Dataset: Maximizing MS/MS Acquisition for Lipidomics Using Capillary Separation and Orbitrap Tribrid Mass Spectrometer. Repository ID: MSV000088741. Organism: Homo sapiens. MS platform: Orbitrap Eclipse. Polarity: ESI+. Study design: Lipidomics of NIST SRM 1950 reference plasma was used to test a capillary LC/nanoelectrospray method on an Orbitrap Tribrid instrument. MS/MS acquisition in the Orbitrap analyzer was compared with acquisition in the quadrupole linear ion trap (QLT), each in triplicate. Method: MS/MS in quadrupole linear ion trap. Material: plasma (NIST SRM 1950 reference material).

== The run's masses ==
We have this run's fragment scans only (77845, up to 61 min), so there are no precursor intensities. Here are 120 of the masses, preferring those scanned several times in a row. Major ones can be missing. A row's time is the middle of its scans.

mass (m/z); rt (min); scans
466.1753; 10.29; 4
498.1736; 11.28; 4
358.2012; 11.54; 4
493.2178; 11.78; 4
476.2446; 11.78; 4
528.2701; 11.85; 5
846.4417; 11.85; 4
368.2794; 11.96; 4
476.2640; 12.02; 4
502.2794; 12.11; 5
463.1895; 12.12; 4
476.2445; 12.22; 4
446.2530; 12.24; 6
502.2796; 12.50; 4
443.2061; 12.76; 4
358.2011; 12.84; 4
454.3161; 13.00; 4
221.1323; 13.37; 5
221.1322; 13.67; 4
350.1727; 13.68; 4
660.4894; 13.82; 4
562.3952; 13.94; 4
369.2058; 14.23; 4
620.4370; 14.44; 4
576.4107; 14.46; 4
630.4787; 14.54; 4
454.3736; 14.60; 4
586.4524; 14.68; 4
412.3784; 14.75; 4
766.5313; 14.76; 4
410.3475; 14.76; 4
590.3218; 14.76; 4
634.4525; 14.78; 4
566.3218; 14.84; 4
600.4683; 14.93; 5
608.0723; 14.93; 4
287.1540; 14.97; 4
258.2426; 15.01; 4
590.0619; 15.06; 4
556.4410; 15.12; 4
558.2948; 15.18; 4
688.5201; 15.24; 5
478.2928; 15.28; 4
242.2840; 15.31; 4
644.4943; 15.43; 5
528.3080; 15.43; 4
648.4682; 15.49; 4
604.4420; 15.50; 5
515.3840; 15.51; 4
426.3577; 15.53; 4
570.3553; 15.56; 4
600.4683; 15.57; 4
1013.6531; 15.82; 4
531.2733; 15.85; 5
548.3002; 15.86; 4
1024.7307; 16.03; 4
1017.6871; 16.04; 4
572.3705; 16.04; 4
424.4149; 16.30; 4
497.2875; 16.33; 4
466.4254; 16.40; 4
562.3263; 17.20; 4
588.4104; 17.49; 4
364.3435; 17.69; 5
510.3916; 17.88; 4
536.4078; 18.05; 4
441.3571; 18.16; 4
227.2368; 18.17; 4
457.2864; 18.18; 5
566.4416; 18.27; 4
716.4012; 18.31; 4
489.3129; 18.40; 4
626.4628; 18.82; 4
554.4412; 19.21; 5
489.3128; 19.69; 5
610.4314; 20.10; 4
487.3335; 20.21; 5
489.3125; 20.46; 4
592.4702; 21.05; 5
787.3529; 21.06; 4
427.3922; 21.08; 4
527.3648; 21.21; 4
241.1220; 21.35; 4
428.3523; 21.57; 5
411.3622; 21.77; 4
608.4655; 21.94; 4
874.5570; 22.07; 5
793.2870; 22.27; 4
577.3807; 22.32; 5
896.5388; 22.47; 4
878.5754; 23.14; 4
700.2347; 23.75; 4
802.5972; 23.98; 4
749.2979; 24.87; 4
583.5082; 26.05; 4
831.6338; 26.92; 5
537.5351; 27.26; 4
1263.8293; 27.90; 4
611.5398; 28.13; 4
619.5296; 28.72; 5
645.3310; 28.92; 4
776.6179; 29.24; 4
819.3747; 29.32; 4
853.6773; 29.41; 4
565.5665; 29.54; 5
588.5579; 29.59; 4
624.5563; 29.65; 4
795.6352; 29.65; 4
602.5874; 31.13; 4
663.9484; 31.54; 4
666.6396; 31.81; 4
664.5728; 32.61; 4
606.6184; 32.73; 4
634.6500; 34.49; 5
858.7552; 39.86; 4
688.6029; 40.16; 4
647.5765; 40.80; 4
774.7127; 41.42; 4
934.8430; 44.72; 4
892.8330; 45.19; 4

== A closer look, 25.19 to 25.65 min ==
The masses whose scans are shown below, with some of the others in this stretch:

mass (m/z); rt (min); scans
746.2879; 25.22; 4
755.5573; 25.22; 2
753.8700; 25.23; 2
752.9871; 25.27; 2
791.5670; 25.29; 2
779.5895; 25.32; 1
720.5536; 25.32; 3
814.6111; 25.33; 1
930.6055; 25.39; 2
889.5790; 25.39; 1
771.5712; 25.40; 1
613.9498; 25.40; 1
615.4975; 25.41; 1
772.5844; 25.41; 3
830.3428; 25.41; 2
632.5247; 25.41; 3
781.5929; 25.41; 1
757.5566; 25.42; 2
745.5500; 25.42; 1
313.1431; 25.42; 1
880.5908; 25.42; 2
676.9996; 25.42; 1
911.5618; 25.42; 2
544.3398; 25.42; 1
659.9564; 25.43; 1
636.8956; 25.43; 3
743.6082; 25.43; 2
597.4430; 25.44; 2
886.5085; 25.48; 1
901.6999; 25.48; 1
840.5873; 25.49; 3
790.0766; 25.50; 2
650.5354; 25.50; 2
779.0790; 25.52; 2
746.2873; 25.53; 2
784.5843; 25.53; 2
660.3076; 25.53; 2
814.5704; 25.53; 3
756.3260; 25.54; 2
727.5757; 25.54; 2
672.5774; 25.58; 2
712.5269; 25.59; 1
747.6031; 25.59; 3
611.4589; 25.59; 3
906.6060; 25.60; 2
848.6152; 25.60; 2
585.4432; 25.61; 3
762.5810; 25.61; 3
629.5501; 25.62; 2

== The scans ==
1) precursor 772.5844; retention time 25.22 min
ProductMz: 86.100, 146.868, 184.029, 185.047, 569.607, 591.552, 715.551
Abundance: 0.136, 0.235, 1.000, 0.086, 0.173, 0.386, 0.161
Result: Ion formula probably C43H83NO8P+. This scan alone may not settle the call.

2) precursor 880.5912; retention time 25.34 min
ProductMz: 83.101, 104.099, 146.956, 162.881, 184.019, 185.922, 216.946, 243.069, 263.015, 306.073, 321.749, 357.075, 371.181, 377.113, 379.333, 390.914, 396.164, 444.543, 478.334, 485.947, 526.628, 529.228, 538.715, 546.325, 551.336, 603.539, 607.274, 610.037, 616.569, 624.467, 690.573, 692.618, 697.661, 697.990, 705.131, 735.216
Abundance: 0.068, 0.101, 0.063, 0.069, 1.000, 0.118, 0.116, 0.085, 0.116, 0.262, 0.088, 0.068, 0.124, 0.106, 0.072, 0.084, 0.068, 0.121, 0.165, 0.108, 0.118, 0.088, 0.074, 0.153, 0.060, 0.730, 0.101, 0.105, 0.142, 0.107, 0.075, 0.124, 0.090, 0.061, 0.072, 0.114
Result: Ion formula probably C45H87NO13P+.

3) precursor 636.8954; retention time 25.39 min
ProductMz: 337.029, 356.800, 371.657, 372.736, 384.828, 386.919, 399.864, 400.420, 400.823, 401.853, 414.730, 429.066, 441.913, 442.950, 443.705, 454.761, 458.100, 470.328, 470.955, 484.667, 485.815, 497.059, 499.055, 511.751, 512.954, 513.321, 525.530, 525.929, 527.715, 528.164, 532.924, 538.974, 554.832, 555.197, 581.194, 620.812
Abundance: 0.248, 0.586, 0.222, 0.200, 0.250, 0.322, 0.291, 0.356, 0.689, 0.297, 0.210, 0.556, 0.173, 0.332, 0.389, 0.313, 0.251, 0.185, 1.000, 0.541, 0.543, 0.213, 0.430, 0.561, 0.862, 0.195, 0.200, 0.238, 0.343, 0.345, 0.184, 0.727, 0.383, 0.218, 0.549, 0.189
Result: Likely inorganic or metal-containing ion. Confidence 0.65.

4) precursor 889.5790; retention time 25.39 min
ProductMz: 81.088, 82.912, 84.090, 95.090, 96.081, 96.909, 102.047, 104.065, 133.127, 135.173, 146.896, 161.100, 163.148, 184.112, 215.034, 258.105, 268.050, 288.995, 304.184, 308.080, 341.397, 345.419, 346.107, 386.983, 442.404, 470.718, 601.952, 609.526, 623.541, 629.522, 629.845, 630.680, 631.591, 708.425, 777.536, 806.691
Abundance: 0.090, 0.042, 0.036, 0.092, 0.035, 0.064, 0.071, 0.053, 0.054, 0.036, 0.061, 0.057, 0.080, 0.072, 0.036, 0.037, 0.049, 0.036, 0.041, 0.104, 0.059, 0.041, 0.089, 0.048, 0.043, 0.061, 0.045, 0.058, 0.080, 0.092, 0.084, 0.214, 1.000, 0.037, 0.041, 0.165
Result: A weak lead: PI 38:3, C47H85O13P, [M+H]+. This scan alone may not settle the call. Confidence 0.56.
Peak assignments: 308.080: C15H17O5P+•; 163.148: C12H19+

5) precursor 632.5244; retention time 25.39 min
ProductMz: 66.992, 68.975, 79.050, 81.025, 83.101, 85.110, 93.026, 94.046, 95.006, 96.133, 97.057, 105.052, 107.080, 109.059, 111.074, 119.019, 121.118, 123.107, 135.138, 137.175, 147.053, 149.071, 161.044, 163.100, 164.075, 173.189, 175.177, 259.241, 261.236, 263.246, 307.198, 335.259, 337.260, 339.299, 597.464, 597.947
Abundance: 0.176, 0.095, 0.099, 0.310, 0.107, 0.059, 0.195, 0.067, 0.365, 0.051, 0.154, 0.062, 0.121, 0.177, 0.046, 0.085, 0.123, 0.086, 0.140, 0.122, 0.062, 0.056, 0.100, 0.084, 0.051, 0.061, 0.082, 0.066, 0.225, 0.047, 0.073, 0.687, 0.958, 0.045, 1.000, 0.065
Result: Ion formula probably C39H70NO5+.

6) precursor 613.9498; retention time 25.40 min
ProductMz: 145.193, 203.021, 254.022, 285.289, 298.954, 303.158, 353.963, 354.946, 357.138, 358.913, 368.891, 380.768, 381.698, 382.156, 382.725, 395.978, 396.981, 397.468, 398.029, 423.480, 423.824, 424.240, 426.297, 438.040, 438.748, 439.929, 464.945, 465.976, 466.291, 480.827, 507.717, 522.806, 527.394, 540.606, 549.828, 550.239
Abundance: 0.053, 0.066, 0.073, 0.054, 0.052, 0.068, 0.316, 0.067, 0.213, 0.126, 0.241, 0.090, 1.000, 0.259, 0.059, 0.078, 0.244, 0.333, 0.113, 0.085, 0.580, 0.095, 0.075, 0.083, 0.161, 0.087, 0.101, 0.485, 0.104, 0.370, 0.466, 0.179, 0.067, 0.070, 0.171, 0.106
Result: Likely inorganic or metal-containing ion. Confidence 0.65.

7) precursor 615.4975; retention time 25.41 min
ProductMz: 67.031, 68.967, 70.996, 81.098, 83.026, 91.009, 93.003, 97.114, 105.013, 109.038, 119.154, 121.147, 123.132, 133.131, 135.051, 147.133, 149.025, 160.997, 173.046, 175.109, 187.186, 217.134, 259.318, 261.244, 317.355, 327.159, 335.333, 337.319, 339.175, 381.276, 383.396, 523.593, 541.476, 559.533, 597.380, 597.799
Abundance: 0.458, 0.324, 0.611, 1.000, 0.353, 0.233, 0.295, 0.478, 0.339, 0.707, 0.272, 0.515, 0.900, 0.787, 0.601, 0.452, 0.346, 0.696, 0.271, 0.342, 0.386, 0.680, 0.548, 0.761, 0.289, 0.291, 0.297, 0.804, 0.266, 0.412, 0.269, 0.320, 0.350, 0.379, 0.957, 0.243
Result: Ion formula probably C39H67O5+. This ion alone may not settle the call. Some main peaks are unassigned, so the spectrum may be mixed.

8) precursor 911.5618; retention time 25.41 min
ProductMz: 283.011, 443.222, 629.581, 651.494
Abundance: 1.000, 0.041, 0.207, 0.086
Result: Elutes with scan 4, and together they fit one molecule, C47H85O13P, as [M+H]+ there and [M+Na]+ here. So this ion is probably C47H85NaO13P+.

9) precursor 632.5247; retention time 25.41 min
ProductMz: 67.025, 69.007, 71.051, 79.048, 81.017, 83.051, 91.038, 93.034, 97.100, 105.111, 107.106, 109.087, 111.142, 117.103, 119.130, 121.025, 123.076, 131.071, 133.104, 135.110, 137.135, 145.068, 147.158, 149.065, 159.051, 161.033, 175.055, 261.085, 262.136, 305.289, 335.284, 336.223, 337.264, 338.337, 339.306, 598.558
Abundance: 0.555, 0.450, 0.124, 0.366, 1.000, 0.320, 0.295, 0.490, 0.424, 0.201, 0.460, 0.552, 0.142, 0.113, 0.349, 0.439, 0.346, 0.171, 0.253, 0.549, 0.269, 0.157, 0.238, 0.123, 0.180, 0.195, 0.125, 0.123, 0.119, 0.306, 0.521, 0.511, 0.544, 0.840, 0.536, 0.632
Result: The ion is C39H70NO5+. This scan alone may not settle the call. Some main peaks are unassigned, so the spectrum may be mixed.

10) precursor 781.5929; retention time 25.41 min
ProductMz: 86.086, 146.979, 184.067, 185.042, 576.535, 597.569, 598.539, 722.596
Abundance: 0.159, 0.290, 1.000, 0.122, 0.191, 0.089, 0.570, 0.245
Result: Ion formula probably C45H83NO7P+. What was isolated is the M+1 isotope of that ion.

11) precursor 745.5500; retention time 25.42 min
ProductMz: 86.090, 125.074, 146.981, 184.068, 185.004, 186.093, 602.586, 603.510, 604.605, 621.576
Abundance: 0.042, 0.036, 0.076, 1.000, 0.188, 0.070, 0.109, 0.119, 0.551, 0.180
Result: Ion formula probably C40H78N2O8P+.

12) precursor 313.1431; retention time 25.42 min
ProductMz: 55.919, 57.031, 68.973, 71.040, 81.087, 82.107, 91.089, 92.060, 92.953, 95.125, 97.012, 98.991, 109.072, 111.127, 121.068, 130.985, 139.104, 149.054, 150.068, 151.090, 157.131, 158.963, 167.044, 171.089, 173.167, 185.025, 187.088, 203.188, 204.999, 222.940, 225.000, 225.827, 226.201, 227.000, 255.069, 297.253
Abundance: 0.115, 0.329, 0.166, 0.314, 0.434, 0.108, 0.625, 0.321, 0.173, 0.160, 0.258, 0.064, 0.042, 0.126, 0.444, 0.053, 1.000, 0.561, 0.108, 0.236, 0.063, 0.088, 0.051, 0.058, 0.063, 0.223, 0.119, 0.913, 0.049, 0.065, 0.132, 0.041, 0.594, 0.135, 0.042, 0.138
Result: Precursor loses C6H10O5 to 151.090.

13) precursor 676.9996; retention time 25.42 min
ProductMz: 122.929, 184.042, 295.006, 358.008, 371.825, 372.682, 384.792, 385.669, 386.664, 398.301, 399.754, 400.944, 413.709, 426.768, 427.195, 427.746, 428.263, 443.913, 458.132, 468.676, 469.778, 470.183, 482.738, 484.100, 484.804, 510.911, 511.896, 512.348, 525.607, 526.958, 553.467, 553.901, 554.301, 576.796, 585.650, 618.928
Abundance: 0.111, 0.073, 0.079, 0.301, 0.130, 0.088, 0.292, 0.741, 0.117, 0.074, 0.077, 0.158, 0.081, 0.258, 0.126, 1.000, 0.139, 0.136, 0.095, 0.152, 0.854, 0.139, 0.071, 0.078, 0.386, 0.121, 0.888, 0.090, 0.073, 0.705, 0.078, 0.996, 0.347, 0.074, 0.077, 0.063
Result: Likely inorganic or metal-containing ion. Confidence 0.65.

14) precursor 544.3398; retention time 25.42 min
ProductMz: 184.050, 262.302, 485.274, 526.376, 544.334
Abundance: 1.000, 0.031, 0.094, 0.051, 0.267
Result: Ion formula probably C26H52NNaO7P+. This ion alone may not settle the call. Confidence 0.62.

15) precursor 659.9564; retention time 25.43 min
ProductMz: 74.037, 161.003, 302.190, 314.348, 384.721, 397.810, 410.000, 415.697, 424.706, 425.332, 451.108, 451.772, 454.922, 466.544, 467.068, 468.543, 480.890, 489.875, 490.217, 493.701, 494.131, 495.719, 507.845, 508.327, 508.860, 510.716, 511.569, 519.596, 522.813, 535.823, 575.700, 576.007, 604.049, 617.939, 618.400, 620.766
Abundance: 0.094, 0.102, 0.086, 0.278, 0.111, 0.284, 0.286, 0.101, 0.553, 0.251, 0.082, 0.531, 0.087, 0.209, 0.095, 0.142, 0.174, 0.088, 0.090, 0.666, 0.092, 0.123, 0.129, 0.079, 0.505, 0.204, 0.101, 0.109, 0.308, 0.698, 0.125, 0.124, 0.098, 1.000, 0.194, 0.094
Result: Likely inorganic or metal-containing ion. Confidence 0.65.

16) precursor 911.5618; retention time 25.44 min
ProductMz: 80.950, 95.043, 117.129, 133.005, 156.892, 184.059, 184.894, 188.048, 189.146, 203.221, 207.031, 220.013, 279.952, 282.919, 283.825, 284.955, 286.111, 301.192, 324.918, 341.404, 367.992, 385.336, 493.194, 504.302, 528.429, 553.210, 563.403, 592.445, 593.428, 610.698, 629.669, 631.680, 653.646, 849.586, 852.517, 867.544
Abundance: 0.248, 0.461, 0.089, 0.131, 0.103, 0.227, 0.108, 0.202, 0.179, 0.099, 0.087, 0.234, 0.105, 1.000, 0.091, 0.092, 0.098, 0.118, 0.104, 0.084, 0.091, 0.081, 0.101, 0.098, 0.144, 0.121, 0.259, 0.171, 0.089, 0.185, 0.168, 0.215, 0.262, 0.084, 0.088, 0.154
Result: Elutes with scan 4, and the two masses fit one molecule, C47H85O13P, as [M+H]+ there and [M+Na]+ here. So this ion is probably C47H85NaO13P+.

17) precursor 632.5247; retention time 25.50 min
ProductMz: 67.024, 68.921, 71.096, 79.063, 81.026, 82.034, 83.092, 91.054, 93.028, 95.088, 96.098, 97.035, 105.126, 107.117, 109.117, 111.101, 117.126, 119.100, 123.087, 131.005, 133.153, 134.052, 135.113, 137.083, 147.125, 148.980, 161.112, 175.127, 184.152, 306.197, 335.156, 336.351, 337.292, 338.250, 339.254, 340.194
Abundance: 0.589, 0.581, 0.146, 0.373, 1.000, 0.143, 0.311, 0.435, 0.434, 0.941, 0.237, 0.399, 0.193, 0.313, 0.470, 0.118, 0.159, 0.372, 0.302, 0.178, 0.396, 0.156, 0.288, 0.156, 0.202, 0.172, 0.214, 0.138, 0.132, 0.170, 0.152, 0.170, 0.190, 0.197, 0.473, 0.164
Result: Ion formula probably C39H70NO5+. Some main peaks are unassigned, so the spectrum may be mixed.

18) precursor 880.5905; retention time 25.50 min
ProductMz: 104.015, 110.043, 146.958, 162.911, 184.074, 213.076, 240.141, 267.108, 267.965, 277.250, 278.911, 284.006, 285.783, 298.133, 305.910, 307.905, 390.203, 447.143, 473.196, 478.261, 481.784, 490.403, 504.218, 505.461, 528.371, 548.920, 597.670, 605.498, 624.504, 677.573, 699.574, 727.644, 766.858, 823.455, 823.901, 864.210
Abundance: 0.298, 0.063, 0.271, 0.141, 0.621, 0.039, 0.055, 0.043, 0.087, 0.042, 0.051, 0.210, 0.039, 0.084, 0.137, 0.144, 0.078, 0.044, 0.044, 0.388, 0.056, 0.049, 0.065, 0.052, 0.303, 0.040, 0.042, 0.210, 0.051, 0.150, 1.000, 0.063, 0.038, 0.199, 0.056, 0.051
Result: Ion formula probably C45H87NO13P+. This scan alone may not settle the call.

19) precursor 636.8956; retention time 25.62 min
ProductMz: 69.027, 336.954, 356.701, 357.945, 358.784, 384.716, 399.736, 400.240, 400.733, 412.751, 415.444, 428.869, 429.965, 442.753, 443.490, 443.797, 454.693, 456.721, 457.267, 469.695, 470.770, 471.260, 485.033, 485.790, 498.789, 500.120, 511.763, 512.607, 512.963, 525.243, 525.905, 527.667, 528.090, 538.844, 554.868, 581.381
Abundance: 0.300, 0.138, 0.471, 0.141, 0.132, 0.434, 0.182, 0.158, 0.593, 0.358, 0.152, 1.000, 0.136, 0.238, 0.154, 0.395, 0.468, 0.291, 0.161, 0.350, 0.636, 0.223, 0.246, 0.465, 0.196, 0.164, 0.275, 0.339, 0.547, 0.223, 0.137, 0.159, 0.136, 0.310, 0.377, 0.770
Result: Likely inorganic or metal-containing ion. Confidence 0.65.

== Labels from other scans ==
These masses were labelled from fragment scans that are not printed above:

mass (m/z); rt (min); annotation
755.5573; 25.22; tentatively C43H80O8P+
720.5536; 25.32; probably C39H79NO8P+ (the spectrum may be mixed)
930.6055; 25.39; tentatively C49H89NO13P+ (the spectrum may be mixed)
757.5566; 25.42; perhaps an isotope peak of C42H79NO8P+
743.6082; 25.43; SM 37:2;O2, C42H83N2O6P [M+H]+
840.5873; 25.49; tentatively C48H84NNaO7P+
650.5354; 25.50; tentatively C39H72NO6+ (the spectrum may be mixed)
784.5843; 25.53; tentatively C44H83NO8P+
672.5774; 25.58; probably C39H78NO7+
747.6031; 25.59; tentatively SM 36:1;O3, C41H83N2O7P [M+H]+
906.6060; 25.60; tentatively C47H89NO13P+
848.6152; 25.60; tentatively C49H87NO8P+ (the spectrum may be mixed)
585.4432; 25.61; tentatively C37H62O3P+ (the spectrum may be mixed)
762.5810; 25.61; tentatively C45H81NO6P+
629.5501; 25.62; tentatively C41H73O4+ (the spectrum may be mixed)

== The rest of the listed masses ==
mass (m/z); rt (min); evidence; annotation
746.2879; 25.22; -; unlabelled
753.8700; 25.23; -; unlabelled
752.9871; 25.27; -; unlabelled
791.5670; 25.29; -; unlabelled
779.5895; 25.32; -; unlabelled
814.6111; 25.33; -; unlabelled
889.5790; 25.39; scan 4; tentatively PI 38:3, C47H85O13P [M+H]+
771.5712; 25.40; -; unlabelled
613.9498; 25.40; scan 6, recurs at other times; probably an inorganic or metal-containing ion (perhaps background, or a peak's tail)
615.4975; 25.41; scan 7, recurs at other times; tentatively C39H67O5+ (the spectrum may be mixed) (perhaps background, or a peak's tail)
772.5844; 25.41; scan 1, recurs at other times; tentatively C43H83NO8P+ (perhaps background, or a peak's tail)
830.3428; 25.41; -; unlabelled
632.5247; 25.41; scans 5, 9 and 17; tentatively C39H70NO5+
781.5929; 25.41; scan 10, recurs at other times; perhaps an isotope peak of C45H83NO7P+ (perhaps background, or a peak's tail)
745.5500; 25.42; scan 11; tentatively C40H78N2O8P+
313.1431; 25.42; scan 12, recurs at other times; unlabelled (perhaps background, or a peak's tail)
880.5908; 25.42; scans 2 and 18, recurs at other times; tentatively C45H87NO13P+ (perhaps background, or a peak's tail)
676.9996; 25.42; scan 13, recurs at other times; probably an inorganic or metal-containing ion (perhaps background, or a peak's tail)
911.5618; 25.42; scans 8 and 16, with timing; probably [M+Na]+ of the molecule that gives 889.5790 (tentatively PI 38:3)
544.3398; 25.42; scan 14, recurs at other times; tentatively C26H52NNaO7P+ (perhaps background, or a peak's tail)
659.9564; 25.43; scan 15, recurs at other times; probably an inorganic or metal-containing ion (perhaps background, or a peak's tail)
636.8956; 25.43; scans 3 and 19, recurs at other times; probably an inorganic or metal-containing ion (perhaps background, or a peak's tail)
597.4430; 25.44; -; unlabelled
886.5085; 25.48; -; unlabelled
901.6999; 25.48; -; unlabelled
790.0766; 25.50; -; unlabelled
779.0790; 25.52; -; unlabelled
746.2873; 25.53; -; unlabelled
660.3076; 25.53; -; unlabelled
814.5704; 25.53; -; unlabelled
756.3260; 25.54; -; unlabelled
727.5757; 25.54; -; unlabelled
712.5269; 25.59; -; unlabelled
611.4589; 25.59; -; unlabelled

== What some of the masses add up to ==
- At 25.39 min, 2 masses probably come from one molecule, tentatively PI 38:3 (C47H85O13P): 889.5790 [M+H]+ and 911.5618 [M+Na]+.